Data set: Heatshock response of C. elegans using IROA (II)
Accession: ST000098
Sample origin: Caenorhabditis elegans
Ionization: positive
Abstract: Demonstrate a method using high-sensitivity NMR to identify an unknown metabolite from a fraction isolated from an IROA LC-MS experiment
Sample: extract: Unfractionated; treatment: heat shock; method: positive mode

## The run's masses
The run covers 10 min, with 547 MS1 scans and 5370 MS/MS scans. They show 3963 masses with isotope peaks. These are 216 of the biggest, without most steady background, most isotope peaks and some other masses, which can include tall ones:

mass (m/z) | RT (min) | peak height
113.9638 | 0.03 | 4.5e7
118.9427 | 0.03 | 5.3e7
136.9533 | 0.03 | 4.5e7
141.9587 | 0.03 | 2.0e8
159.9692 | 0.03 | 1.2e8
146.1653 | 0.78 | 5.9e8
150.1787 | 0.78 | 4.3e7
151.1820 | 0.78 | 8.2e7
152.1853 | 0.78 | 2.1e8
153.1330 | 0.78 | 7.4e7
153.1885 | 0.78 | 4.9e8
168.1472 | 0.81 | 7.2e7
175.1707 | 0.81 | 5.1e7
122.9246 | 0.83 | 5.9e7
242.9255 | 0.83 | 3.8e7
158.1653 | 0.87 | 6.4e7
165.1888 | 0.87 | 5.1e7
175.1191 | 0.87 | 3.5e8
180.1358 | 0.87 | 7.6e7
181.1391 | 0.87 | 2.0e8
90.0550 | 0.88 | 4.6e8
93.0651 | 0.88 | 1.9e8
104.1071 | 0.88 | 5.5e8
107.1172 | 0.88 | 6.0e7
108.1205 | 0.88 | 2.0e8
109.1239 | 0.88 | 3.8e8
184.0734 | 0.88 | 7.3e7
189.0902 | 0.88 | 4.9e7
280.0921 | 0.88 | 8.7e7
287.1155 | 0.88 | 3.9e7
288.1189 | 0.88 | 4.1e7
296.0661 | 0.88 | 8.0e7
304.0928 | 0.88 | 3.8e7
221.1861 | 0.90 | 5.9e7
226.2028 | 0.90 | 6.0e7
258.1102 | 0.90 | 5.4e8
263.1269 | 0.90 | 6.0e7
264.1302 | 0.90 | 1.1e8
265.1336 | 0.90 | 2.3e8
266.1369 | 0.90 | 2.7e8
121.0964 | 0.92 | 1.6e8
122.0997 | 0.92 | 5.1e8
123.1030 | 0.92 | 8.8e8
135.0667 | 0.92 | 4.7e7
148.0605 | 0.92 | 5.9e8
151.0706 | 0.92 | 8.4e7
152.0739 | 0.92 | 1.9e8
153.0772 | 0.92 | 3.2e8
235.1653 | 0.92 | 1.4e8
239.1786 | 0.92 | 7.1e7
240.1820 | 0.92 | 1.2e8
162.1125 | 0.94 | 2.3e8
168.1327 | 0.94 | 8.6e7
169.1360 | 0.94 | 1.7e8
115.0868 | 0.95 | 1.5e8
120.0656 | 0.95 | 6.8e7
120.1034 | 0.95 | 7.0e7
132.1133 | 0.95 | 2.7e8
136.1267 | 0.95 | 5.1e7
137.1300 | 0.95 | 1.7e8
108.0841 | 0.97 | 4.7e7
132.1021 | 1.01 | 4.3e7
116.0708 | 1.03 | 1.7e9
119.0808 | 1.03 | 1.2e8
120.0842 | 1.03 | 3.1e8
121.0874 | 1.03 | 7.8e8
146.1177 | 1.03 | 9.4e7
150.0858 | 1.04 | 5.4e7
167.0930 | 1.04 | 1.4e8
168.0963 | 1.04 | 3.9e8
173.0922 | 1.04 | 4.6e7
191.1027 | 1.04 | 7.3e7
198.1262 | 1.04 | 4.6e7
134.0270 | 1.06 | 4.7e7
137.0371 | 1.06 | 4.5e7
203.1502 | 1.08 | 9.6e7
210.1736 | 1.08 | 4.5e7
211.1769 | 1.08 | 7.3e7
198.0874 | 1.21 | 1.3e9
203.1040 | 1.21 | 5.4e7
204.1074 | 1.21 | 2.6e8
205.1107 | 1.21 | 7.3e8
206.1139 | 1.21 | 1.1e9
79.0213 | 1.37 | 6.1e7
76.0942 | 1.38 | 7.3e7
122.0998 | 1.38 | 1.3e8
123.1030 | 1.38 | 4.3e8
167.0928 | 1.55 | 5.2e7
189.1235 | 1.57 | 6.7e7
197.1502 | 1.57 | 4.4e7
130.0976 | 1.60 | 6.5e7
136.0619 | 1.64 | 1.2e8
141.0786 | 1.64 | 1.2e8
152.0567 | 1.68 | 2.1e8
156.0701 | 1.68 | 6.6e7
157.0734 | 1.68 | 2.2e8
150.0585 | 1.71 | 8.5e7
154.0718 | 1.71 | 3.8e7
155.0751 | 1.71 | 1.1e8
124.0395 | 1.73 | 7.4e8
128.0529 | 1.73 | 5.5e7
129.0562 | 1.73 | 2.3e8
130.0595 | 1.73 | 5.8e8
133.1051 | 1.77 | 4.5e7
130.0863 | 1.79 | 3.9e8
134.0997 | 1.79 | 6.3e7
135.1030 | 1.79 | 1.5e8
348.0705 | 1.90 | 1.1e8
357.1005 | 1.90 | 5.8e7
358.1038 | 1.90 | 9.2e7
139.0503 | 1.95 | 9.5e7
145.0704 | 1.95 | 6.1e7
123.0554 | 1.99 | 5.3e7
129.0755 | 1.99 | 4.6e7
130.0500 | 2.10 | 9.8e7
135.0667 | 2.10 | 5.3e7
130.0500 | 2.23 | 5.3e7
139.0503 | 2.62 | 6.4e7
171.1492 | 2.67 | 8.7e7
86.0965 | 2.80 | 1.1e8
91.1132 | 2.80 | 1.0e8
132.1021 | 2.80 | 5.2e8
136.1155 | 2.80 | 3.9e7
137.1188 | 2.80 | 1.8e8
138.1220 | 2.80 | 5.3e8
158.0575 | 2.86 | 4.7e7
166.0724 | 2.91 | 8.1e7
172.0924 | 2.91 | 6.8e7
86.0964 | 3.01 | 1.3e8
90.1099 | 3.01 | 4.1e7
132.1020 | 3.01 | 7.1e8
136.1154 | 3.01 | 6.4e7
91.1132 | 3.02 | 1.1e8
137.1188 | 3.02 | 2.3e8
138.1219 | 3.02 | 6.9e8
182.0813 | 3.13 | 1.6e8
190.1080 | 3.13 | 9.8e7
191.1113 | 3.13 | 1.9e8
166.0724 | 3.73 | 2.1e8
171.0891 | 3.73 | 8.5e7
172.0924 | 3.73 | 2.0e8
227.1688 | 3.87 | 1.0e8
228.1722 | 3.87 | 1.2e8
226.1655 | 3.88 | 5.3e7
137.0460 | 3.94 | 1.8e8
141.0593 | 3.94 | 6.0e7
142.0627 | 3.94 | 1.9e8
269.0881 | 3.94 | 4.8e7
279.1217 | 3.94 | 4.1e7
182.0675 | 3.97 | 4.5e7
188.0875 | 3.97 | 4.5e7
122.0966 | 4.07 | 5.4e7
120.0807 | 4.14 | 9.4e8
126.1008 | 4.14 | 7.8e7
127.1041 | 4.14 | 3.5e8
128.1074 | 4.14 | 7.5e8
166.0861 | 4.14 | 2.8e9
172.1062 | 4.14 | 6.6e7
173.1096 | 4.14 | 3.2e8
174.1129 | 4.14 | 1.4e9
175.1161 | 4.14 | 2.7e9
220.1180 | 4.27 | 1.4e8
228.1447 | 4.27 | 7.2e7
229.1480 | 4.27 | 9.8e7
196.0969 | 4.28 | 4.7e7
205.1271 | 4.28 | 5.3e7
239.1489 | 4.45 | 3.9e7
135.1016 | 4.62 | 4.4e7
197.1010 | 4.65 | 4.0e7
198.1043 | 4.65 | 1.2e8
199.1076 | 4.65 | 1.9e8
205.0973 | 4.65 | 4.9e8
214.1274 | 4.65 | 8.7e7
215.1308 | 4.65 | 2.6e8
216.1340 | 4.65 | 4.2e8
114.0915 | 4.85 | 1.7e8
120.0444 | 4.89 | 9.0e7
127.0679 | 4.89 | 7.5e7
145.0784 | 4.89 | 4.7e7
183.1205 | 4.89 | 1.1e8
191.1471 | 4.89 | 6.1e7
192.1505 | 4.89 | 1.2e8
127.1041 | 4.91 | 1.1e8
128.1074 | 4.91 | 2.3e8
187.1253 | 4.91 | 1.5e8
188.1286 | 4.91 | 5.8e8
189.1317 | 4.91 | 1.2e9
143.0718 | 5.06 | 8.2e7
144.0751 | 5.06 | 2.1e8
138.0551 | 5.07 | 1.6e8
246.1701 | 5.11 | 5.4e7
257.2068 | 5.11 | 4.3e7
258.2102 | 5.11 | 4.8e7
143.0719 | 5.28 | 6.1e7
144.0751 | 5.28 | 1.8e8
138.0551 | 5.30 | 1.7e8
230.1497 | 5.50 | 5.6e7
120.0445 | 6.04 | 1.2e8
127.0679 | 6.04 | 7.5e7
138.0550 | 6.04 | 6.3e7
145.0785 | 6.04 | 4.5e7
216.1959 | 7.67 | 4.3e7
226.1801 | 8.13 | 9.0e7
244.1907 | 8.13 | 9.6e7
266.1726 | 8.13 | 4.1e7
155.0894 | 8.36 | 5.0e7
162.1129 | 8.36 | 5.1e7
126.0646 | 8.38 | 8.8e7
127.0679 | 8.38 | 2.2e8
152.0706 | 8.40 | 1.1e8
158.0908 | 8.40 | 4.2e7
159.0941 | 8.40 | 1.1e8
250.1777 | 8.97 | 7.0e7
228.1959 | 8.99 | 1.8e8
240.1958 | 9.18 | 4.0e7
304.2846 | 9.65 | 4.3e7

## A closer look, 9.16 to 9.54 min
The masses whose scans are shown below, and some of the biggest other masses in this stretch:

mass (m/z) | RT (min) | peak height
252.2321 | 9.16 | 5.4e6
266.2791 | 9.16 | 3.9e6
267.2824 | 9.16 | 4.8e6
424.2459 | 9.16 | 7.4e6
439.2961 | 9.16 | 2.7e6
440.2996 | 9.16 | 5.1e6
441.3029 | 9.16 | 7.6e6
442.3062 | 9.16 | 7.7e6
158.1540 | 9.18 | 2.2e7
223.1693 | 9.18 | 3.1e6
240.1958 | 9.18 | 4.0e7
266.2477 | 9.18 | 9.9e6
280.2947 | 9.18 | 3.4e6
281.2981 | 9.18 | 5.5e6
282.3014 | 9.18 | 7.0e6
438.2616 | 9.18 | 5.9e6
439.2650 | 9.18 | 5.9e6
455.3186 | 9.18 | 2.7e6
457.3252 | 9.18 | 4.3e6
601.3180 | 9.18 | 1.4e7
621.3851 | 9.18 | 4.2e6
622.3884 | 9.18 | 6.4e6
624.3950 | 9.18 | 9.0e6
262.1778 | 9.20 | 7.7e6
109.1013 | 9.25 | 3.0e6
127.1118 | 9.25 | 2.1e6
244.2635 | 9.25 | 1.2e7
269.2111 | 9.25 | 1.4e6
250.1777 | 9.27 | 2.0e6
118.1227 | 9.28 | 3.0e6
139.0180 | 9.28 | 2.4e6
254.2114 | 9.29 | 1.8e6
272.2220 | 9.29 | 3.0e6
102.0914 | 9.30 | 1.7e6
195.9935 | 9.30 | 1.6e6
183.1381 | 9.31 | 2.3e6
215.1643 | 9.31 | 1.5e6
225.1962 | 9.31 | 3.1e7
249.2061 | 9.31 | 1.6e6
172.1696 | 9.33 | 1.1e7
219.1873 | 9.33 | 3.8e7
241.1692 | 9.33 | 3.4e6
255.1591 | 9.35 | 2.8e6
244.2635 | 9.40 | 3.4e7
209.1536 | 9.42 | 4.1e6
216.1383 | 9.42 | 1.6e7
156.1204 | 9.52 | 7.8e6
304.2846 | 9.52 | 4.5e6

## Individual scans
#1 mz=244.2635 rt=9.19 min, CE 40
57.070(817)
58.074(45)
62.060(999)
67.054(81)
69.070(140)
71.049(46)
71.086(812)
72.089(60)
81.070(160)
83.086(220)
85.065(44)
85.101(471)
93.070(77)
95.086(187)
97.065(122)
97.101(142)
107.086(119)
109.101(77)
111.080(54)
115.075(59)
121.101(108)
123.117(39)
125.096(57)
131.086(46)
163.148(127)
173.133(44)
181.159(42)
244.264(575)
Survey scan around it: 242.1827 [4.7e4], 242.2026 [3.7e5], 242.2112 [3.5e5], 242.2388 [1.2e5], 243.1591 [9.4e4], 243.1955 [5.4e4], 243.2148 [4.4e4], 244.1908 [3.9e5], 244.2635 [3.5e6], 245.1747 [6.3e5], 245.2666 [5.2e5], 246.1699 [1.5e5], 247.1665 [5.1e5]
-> Fragments: 71.086 C5H11+, 62.060 C2H8NO+, 57.070 C4H9+. Likely formula C15H33NO ([M+H]+, ion C15H34NO+). Confidence 0.93.
Structure candidates for C15H33NO [M+H]+, most likely first: 0.22 2-(tridecan-2-ylamino)ethanol, CCCCCCCCCCCC(C)NCCO; 0.78 none of these

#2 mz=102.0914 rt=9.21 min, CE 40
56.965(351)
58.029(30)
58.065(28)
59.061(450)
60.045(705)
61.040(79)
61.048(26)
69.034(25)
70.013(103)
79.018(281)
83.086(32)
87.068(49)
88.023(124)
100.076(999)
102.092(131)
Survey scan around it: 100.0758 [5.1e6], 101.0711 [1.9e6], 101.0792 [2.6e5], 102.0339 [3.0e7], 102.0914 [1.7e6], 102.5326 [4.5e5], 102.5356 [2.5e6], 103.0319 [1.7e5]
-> Precursor loses C3H6 to 60.045. Ion formula C5H12NO+; adduct and structure open. The spectrum may be mixed.

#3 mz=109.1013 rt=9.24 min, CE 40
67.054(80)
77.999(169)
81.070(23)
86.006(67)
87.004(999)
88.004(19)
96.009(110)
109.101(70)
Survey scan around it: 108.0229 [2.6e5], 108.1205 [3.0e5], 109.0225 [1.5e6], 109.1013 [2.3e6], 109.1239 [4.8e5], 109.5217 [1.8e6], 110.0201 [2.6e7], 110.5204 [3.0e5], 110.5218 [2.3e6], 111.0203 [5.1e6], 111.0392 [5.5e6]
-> Ion formula probably C8H13+. Another ion of the same compound would help confirm this. Much of the strong signal is not assigned to this ion. The spectrum may be mixed.

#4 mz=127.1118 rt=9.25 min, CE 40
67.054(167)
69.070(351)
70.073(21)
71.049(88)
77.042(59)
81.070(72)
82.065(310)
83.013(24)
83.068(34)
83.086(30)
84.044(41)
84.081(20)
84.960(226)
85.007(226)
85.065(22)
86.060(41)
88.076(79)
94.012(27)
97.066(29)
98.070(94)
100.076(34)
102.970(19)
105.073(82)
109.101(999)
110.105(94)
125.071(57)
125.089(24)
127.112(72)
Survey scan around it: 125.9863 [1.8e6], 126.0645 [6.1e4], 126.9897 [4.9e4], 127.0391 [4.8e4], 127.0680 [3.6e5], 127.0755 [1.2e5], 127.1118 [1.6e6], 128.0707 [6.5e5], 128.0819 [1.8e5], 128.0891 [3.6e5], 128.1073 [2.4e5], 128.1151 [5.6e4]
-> Likely formula C8H14O ([M+H]+, ion C8H15O+). Confidence 0.93.

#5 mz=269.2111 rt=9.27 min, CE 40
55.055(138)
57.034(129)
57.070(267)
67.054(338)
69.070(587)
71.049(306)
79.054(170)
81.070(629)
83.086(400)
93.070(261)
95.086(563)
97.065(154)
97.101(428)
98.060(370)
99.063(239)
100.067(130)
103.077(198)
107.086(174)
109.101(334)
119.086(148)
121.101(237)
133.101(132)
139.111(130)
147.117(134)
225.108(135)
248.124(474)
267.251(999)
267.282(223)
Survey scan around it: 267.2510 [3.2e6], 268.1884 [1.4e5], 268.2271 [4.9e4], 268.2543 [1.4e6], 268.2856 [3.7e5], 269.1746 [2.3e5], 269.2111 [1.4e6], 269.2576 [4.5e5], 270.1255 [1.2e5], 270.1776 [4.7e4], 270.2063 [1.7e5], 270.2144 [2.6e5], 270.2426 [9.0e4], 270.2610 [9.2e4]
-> Fragment formulas: 95.086 C7H11+, 81.070 C6H9+, 69.070 C5H9+. Ion formula probably C16H29O3+. Confidence 0.87.

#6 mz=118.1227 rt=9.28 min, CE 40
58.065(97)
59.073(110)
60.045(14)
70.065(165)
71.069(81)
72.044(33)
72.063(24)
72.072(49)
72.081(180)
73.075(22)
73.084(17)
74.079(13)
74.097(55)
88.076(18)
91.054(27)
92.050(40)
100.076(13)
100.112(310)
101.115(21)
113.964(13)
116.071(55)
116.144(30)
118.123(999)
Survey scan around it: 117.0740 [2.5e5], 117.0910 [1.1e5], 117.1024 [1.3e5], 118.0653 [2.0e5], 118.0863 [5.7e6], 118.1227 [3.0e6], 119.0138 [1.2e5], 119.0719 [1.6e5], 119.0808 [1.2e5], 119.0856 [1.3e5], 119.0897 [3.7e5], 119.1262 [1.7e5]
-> Precursor loses H2O to 100.112, C2H6O to 72.081. [M+H]+ of C6H15NO; best candidate, uncertain: N,N-Diethylethanolamine, CCN(CC)CCO. Confidence 0.61. The spectrum may be mixed.
Structure candidates for C6H15NO [M+H]+, most likely first: 0.61 N,N-Diethylethanolamine, CCN(CC)CCO; 0.39 none of these

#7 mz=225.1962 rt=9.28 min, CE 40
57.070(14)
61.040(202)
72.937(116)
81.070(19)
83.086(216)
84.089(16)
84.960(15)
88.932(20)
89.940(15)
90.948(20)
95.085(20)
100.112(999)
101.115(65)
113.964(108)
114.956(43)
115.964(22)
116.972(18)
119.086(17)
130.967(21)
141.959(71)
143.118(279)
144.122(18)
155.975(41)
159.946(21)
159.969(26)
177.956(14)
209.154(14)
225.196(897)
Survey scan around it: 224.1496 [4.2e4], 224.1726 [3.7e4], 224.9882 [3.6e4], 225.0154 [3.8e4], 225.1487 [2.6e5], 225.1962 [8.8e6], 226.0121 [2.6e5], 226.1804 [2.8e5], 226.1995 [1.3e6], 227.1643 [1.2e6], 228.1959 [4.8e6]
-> [M+H]+ of C13H24N2O; best candidate, uncertain: Dicyclohexylurea, O=C(NC1CCCCC1)NC1CCCCC1. This spectrum alone may not be enough to confirm it. Confidence 0.69.
Structure candidates for C13H24N2O [M+H]+, most likely first: 0.69 Dicyclohexylurea, O=C(NC1CCCCC1)NC1CCCCC1; 0.31 none of these

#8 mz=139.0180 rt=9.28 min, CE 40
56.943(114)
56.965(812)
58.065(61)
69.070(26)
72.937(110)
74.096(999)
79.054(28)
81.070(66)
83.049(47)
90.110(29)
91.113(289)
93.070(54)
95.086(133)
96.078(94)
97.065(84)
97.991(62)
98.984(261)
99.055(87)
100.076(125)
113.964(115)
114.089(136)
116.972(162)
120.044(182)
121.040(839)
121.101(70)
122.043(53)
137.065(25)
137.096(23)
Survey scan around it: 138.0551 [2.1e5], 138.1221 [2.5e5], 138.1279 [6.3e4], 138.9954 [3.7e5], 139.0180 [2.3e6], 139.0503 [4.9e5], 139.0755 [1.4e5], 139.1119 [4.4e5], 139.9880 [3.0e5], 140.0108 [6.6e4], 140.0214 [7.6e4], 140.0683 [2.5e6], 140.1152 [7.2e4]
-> Not annotated.

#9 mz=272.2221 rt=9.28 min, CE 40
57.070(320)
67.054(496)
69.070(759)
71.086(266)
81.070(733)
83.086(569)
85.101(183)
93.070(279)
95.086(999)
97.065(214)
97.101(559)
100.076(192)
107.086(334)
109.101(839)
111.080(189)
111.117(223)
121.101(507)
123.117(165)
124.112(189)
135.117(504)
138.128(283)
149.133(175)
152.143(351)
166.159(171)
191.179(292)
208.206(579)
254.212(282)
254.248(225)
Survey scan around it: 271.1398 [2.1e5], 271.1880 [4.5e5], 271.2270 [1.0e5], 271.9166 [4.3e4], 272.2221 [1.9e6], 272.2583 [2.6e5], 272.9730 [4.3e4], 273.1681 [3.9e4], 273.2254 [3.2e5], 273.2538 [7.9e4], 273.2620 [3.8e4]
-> Ion formula C15H30NO3+; adduct and structure open. Confidence 1.00.

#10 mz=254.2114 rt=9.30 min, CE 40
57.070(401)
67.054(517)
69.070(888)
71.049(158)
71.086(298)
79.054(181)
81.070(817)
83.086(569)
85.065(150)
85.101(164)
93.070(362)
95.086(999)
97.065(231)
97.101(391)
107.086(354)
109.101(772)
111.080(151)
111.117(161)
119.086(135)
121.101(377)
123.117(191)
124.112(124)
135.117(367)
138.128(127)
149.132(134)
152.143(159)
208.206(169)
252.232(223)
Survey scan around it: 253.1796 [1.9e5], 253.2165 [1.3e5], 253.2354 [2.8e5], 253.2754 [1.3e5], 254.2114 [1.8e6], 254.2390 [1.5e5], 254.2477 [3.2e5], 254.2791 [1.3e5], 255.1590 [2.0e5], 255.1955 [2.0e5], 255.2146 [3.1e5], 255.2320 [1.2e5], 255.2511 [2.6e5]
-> Elutes with scan 9, which has this ion among its fragments, so it may be a piece broken off in the ion source. Without that clue: Ion formula C15H28NO2+; adduct and structure open. Confidence 0.99.

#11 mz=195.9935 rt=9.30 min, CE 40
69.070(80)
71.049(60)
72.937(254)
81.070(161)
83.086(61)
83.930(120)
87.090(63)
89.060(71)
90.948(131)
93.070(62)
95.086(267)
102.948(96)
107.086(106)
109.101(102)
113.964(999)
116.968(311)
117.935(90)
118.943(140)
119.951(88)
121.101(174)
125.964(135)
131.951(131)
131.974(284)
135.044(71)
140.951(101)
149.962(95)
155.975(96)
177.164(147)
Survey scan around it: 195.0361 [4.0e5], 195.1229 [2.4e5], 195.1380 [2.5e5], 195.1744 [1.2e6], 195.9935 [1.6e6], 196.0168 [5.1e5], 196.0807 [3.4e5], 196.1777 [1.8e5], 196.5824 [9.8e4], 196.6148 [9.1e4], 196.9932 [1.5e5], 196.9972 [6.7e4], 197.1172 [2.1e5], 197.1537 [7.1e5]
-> Reads as inorganic or metal-containing ion. Confidence 0.80.

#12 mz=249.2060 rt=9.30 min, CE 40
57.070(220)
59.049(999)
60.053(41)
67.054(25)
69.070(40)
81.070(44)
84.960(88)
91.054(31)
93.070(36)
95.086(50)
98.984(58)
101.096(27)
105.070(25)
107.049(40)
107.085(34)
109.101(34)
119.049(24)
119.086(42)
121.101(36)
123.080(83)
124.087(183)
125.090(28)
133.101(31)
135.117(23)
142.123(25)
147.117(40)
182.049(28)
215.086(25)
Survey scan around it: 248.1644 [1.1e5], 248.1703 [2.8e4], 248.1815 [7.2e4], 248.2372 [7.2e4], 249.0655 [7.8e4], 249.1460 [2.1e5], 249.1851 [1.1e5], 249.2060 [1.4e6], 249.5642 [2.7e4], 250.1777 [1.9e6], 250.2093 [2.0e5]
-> Peaks explained: 59.049 C3H7O+, 57.070 C4H9+. Likely formula C13H28O4 ([M+H]+, ion C13H29O4+). Confidence 0.94.

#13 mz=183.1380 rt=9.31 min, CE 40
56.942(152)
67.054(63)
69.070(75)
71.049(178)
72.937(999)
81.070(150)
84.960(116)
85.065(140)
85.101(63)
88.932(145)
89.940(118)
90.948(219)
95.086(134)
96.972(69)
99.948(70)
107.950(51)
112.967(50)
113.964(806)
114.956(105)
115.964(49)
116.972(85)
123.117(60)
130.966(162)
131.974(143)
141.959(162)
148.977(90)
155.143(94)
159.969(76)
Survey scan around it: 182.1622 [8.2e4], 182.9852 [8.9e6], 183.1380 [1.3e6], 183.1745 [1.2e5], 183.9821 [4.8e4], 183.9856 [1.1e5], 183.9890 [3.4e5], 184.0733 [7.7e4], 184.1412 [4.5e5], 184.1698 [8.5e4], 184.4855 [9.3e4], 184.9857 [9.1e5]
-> Fragments with one fitting formula: 155.143 C10H19O+, 95.086 C7H11+, 85.065 C5H9O+, 81.070 C6H9+, 71.049 C4H7O+. The spectrum may be mixed.

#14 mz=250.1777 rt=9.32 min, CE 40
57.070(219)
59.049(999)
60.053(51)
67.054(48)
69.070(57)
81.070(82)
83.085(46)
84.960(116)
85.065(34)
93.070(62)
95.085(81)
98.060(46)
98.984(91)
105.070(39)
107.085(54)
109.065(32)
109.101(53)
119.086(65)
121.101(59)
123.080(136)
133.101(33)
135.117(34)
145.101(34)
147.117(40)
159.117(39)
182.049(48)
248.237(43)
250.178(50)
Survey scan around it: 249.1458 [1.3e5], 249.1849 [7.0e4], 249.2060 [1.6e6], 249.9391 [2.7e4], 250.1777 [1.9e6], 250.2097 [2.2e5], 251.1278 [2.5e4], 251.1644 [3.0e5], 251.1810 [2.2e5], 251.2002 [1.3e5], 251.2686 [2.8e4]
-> [M+Na]+ of C13H25NO2; a weak lead is 13-aminotridec-8-enoic acid, NCCCCC=CCCCCCCC(=O)O or something close to it. Confidence 0.61. Likely class: Fatty Acyls. Another ion of the same compound would help confirm this.

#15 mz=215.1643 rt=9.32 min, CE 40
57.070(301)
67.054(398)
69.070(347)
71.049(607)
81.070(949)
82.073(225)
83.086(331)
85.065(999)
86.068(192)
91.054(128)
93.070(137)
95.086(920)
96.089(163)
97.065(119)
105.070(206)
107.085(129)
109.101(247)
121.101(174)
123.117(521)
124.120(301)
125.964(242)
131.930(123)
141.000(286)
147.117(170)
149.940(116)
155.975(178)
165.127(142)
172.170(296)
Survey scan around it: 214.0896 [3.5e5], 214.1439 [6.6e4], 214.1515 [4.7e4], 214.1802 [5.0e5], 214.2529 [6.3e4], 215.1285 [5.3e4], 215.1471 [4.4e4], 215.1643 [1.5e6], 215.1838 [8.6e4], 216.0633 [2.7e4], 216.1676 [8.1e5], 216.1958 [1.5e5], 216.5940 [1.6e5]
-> Fragments with one fitting formula: 123.117 C9H15+, 95.086 C7H11+, 85.065 C5H9O+, 81.070 C6H9+, 71.049 C4H7O+.

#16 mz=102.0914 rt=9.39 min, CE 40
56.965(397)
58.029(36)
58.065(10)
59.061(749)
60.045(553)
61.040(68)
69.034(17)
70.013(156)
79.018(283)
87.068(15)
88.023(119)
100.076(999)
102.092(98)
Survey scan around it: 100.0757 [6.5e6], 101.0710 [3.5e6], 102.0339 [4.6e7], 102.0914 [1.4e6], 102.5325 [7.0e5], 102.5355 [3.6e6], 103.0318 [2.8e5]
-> Precursor loses C3H6 to 60.045. Ion formula C5H12NO+; adduct and structure open. The spectrum may be mixed.

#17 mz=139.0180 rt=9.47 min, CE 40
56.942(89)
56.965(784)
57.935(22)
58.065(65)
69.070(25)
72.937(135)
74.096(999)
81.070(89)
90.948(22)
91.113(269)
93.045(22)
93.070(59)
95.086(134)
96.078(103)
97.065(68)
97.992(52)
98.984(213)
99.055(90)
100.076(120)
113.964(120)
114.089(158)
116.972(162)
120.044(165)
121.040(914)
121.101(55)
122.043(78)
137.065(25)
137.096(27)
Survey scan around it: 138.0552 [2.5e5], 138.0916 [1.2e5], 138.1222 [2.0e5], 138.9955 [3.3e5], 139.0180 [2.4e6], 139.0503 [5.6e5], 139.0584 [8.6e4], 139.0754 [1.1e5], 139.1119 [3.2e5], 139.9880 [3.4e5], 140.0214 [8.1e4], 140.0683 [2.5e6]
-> No confident match or formula.

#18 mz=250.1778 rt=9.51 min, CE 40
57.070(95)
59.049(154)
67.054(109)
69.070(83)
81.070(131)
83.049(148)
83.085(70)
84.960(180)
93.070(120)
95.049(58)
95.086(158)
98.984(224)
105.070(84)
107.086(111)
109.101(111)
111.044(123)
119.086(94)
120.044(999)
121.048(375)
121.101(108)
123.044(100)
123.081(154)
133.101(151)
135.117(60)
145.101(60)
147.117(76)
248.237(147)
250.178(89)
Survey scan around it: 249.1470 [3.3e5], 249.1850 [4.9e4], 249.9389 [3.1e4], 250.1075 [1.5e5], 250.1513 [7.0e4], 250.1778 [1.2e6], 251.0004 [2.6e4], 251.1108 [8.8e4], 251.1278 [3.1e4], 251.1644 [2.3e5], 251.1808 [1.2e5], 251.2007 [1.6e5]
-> Ion formula C13H25NNaO2+; adduct and structure open. Another ion of the same compound would help confirm this.

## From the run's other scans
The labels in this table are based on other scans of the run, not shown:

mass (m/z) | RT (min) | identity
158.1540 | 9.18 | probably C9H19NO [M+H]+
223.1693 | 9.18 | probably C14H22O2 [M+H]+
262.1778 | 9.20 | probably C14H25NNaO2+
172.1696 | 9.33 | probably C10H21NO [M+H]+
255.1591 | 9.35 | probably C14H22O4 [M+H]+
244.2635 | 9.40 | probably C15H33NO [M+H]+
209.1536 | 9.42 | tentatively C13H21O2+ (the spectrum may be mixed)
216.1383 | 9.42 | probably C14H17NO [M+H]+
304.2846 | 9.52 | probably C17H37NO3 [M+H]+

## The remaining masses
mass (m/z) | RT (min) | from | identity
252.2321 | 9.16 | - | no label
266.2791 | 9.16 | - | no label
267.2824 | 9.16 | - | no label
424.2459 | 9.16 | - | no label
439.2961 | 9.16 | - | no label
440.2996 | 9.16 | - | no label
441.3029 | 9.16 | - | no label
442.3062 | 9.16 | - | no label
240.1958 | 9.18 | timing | probably [M+NH4]+ of the molecule that gives 223.1693 (C14H22O2)
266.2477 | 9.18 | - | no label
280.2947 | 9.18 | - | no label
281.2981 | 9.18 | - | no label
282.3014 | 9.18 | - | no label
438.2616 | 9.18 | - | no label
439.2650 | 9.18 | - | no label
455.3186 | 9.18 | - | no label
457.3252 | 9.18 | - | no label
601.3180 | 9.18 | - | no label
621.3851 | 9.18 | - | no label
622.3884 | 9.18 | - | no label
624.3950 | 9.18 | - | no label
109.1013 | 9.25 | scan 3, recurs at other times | tentatively C8H13+ (the spectrum may be mixed) (perhaps background, or a peak's tail)
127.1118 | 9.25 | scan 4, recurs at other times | probably C8H14O [M+H]+ (perhaps background, or a peak's tail)
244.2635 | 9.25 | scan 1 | probably C15H33NO [M+H]+
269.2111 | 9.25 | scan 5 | tentatively C16H29O3+
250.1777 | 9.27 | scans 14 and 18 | tentatively 13-aminotridec-8-enoic acid or an isomer, C13H25NO2 [M+Na]+
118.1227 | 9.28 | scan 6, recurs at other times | tentatively N,N-Diethylethanolamine, C6H15NO [M+H]+ (the spectrum may be mixed), usually a lab contaminant (perhaps background, or a peak's tail)
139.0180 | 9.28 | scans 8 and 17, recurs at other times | no label (perhaps background, or a peak's tail)
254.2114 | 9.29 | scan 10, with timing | C15H28NO2+, probably an in-source fragment of the molecule that gives 272.2220 (C15H30NO3+)
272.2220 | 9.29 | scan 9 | C15H30NO3+
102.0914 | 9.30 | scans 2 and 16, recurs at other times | probably C5H12NO+ (the spectrum may be mixed) (perhaps background, or a peak's tail)
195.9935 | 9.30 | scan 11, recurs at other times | probably an inorganic or metal-containing ion (perhaps background, or a peak's tail)
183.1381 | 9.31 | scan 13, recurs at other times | no label (perhaps background, or a peak's tail)
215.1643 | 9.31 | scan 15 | no label
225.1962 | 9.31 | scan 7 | tentatively Dicyclohexylurea, C13H24N2O [M+H]+, usually a lab contaminant
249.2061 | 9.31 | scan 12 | probably C13H28O4 [M+H]+
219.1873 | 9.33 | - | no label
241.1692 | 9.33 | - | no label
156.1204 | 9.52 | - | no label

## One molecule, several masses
- At 9.18 min, 2 masses probably come from one molecule, C14H22O2: 223.1693 [M+H]+ and 240.1958 [M+NH4]+.